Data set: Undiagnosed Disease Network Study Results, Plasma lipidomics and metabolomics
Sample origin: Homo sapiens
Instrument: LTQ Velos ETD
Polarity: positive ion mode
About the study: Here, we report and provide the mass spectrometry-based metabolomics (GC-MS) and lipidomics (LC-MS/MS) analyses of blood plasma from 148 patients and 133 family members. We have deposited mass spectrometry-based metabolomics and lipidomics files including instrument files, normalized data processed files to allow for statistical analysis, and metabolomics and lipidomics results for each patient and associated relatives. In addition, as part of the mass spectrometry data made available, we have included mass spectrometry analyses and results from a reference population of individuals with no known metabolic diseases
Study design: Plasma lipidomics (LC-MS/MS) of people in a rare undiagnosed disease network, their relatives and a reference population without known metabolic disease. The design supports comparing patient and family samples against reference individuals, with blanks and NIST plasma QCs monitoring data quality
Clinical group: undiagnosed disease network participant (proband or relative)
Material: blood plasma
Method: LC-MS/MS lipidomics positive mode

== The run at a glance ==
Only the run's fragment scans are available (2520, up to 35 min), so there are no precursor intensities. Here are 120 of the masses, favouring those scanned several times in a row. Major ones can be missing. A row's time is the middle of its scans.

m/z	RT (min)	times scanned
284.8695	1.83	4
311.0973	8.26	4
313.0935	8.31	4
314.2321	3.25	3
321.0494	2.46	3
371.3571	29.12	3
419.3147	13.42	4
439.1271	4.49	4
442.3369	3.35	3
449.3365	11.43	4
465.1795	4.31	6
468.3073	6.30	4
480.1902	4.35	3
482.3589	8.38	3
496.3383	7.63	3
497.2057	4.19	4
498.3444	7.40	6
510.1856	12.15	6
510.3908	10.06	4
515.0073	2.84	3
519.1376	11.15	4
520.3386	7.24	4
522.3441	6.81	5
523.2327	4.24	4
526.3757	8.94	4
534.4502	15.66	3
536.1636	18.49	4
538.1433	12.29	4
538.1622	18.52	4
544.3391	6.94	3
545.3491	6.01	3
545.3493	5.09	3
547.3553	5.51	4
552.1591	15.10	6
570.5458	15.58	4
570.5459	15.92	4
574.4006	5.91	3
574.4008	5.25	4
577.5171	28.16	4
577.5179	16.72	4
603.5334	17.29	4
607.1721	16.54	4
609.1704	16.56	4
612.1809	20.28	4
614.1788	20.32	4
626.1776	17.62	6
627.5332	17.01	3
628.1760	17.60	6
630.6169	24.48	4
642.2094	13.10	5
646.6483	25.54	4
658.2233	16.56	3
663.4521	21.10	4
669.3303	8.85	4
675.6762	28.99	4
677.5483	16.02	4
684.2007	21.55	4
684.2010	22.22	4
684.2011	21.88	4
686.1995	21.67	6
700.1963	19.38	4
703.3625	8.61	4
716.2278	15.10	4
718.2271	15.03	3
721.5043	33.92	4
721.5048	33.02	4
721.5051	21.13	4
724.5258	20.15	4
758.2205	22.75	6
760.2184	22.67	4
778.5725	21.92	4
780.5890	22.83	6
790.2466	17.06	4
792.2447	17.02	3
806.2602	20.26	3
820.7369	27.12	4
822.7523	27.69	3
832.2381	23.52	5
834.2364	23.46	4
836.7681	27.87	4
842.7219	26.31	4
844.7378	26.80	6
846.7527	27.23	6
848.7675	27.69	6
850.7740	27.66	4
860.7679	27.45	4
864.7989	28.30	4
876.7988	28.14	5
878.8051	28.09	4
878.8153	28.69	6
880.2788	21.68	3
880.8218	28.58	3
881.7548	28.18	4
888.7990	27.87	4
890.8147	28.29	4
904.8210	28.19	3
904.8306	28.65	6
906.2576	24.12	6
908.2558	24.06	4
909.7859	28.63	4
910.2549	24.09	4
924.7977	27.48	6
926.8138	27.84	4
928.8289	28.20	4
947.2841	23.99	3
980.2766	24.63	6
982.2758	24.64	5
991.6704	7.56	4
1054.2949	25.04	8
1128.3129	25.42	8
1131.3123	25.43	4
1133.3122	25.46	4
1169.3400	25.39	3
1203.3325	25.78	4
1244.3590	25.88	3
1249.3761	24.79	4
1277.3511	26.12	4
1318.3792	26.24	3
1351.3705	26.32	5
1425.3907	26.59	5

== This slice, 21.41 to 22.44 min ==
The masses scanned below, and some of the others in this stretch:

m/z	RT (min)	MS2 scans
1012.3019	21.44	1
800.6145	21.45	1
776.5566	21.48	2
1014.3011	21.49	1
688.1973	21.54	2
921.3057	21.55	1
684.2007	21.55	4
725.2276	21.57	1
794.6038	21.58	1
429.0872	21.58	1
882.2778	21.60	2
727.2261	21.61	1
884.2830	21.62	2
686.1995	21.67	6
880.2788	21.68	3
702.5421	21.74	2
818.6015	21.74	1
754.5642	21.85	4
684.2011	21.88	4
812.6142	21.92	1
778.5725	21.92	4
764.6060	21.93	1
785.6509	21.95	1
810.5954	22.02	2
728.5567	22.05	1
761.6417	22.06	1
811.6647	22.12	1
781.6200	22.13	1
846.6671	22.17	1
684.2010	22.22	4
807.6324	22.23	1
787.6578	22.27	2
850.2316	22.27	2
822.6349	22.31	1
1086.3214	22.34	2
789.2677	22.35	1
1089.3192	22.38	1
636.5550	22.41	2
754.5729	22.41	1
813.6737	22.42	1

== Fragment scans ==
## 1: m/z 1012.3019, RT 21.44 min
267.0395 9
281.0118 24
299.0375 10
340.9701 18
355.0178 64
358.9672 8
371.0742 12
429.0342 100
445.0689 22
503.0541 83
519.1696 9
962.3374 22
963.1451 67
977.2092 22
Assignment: Likely siloxane background ion. A better scan would help confirm this.

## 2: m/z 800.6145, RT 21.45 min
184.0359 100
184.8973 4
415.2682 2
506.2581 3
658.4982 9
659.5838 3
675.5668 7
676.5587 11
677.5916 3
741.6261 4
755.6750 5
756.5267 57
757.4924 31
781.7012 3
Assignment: Ion formula probably C45H87NO8P+.
Peaks:
- 184.0359: C4H11NO5P+
- 675.5668: C39H80O6P+

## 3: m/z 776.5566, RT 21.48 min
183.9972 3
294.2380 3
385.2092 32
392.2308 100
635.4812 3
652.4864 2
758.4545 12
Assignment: Ion formula C45H79NO7P+; adduct and structure open. Likely class: Glycerophospholipids. A better scan would help confirm this.

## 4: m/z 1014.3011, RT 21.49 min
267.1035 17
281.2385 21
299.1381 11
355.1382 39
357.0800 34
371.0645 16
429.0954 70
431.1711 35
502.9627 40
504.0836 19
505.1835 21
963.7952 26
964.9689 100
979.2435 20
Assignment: Likely siloxane background ion. A better scan would help confirm this.

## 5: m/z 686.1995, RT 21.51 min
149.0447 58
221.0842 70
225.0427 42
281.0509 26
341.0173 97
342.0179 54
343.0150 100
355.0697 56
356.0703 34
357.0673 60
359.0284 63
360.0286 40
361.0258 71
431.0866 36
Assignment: Low-mass fragments fit 149.0447 C5H9O5+.

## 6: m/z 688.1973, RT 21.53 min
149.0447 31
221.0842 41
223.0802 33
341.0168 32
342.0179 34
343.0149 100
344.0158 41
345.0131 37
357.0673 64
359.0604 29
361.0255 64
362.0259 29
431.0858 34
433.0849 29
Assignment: Low-mass fragments fit 149.0447 C5H9O5+.

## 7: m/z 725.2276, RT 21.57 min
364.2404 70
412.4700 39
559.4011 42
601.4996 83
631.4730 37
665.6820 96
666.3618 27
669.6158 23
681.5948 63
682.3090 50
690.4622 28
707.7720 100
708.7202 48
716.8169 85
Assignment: Ion formula probably C33H41O18+. A better scan would help confirm this. Much of the strong signal is not assigned to this ion.

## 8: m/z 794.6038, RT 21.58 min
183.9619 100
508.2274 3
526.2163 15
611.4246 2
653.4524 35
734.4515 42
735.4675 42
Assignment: Ion formula probably C46H85NO7P+. Much of the strong signal is not assigned to this ion.

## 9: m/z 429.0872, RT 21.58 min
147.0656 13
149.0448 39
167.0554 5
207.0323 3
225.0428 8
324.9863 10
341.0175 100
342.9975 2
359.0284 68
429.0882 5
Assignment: Likely siloxane background ion.

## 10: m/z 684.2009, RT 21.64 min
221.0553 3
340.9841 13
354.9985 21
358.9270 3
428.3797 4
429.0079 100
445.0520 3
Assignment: Likely siloxane background ion. A better scan would help confirm this.

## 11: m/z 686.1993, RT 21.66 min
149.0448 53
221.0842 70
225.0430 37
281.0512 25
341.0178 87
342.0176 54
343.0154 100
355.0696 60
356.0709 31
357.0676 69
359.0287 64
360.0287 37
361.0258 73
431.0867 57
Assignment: Low-mass fragments fit 149.0448 C5H9O5+.

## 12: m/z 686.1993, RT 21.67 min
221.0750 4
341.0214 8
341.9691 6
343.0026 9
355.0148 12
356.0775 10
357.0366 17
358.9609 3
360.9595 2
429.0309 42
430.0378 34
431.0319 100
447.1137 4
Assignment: Likely siloxane background ion. A better scan would help confirm this.

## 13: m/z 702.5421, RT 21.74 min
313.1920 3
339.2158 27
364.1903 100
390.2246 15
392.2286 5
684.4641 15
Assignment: Ion formula C39H77NO7P+; adduct and structure open. A better scan would help confirm this.

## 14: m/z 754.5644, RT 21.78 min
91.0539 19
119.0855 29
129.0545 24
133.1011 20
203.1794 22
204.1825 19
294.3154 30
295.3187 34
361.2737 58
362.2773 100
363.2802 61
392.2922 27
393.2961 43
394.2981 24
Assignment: Low-mass fragments fit 133.1011 C10H13+, 129.0545 C6H9O3+, 119.0855 C9H11+, 91.0539 C7H7+.

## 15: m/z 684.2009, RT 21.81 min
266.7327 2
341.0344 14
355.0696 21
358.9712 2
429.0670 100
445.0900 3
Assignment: Likely siloxane background ion. A better scan would help confirm this.

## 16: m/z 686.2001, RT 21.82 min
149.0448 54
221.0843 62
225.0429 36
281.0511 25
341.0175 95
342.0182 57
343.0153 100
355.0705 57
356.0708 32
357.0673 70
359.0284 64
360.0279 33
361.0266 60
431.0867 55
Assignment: Low-mass fragments fit 149.0448 C5H9O5+.

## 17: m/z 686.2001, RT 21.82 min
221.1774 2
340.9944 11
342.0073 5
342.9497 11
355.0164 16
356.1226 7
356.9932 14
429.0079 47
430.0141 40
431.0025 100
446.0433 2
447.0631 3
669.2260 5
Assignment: Likely siloxane background ion. A better scan would help confirm this.

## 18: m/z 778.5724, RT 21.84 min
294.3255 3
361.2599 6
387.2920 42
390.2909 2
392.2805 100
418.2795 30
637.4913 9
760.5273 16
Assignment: Ion formula probably C45H81NO7P+.
Peaks:
- 387.2920: C28H37N+•
- 392.2805: C23H38NO4+

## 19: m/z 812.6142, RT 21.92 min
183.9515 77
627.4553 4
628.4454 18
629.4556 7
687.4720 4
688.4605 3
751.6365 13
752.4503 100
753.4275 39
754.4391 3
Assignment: Ion formula probably C46H87NO8P+. A better scan would help confirm this. Much of the strong signal is not assigned to this ion.

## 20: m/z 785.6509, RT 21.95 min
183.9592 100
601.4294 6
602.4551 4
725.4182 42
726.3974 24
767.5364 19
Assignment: Ion formula probably C45H90N2O6P+. Much of the strong signal is not assigned to this ion.

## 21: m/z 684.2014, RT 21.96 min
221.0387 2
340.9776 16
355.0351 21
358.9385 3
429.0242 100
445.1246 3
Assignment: Likely siloxane background ion. A better scan would help confirm this.

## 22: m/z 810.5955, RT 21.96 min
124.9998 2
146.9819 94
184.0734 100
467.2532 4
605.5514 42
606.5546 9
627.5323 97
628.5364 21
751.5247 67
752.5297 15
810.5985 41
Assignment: Ion formula C44H86NNaO8P+; adduct and structure open. A better scan would help confirm this.
Peaks:
- 146.9819: C2H5NaO4P+
- 605.5514: C39H73O4+
- 751.5247: C41H77NaO8P+ (C3H9N lost)
- 810.5985: precursor

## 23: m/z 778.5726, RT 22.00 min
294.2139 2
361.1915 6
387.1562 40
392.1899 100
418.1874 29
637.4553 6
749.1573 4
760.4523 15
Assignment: Ion formula probably C45H81NO7P+.
Peaks:
- 361.1915: C21H30O3P+
- 387.1562: C18H28O7P+

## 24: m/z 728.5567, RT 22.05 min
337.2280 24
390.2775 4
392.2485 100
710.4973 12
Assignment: A weak lead: PE 36:1, C41H80NO8P, [M+H-H2O]+.

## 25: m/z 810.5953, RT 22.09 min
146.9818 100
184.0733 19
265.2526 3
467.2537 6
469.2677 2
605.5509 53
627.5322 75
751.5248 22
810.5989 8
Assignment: Ion formula probably C44H86NNaO8P+. A better scan would help confirm this.
Peaks:
- 146.9818: C2H5NaO4P+
- 467.2537: C23H41NaO6P+
- 605.5509: C39H73O4+
- 751.5248: C41H77NaO8P+ (C3H9N lost)
- 810.5989: precursor

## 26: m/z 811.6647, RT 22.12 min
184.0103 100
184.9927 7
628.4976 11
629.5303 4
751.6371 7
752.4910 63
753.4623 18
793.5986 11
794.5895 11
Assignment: Ion formula probably C47H92N2O6P+. A better scan would help confirm this.

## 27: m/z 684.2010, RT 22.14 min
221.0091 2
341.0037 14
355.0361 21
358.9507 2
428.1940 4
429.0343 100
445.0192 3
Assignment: Likely siloxane background ion. A better scan would help confirm this.

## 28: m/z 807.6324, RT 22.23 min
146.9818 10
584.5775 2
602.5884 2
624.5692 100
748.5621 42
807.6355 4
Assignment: A weak lead: SM 40:2;O2, C45H89N2O6P, [M+Na]+.
Peaks:
- 146.9818: C2H5NaO4P+
- 748.5621: C42H80NNaO6P+ (C3H9N lost)
- 807.6355: precursor

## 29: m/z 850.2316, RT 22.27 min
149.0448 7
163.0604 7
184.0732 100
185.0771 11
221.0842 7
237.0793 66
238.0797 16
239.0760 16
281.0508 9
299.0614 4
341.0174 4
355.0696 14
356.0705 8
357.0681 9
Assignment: Low-mass fragments fit 163.0604 C6H11O5+, 149.0448 C5H9O5+.

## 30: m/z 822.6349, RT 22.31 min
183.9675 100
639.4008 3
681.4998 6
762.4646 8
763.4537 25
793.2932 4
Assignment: Ion formula probably C48H89NO7P+. A better scan would help confirm this. Much of the strong signal is not assigned to this ion.

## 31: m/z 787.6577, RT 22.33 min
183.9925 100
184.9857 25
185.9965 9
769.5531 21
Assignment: Ion formula probably C45H90N2O6P+. The selected precursor is its M+2 isotope peak.

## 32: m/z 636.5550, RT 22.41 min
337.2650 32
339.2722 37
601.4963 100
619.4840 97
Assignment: Ion formula probably C39H74NO5+. A better scan would help confirm this. Much of the strong signal is not assigned to this ion.

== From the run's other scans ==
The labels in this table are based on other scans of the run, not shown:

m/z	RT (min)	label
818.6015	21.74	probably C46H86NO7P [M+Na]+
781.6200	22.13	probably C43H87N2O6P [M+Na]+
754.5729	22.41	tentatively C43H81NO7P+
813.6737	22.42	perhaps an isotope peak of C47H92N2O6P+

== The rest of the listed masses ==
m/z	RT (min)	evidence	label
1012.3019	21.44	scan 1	probably a siloxane background ion
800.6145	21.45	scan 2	tentatively C45H87NO8P+
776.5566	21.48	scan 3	probably C45H79NO7P+
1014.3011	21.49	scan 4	probably a siloxane background ion
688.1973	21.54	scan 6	unknown
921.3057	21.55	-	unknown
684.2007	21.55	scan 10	probably a siloxane background ion
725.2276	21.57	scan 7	tentatively C33H41O18+ (the spectrum may be mixed)
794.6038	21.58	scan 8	tentatively C46H85NO7P+ (the spectrum may be mixed)
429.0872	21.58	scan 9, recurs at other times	probably a siloxane background ion (perhaps background, or a peak's tail)
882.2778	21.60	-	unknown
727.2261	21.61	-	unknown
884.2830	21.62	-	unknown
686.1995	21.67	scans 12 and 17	probably a siloxane background ion
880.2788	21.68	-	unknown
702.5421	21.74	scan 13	probably C39H77NO7P+
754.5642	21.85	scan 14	unknown
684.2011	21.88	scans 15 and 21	probably a siloxane background ion
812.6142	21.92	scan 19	tentatively C46H87NO8P+ (the spectrum may be mixed)
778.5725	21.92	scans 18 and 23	tentatively C45H81NO7P+
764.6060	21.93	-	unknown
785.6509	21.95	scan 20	tentatively C45H90N2O6P+ (the spectrum may be mixed)
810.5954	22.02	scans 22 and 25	probably C44H86NNaO8P+
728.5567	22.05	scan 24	tentatively PE 36:1, C41H80NO8P [M+H-H2O]+
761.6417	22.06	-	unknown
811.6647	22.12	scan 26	tentatively C47H92N2O6P+
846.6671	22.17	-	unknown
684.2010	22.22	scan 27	probably a siloxane background ion
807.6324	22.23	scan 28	tentatively SM 40:2;O2, C45H89N2O6P [M+Na]+
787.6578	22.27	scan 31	perhaps an isotope peak of C45H90N2O6P+
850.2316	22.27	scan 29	unknown
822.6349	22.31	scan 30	tentatively C48H89NO7P+ (the spectrum may be mixed)
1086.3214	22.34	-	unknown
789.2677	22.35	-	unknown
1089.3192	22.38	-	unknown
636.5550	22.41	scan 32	tentatively C39H74NO5+ (the spectrum may be mixed)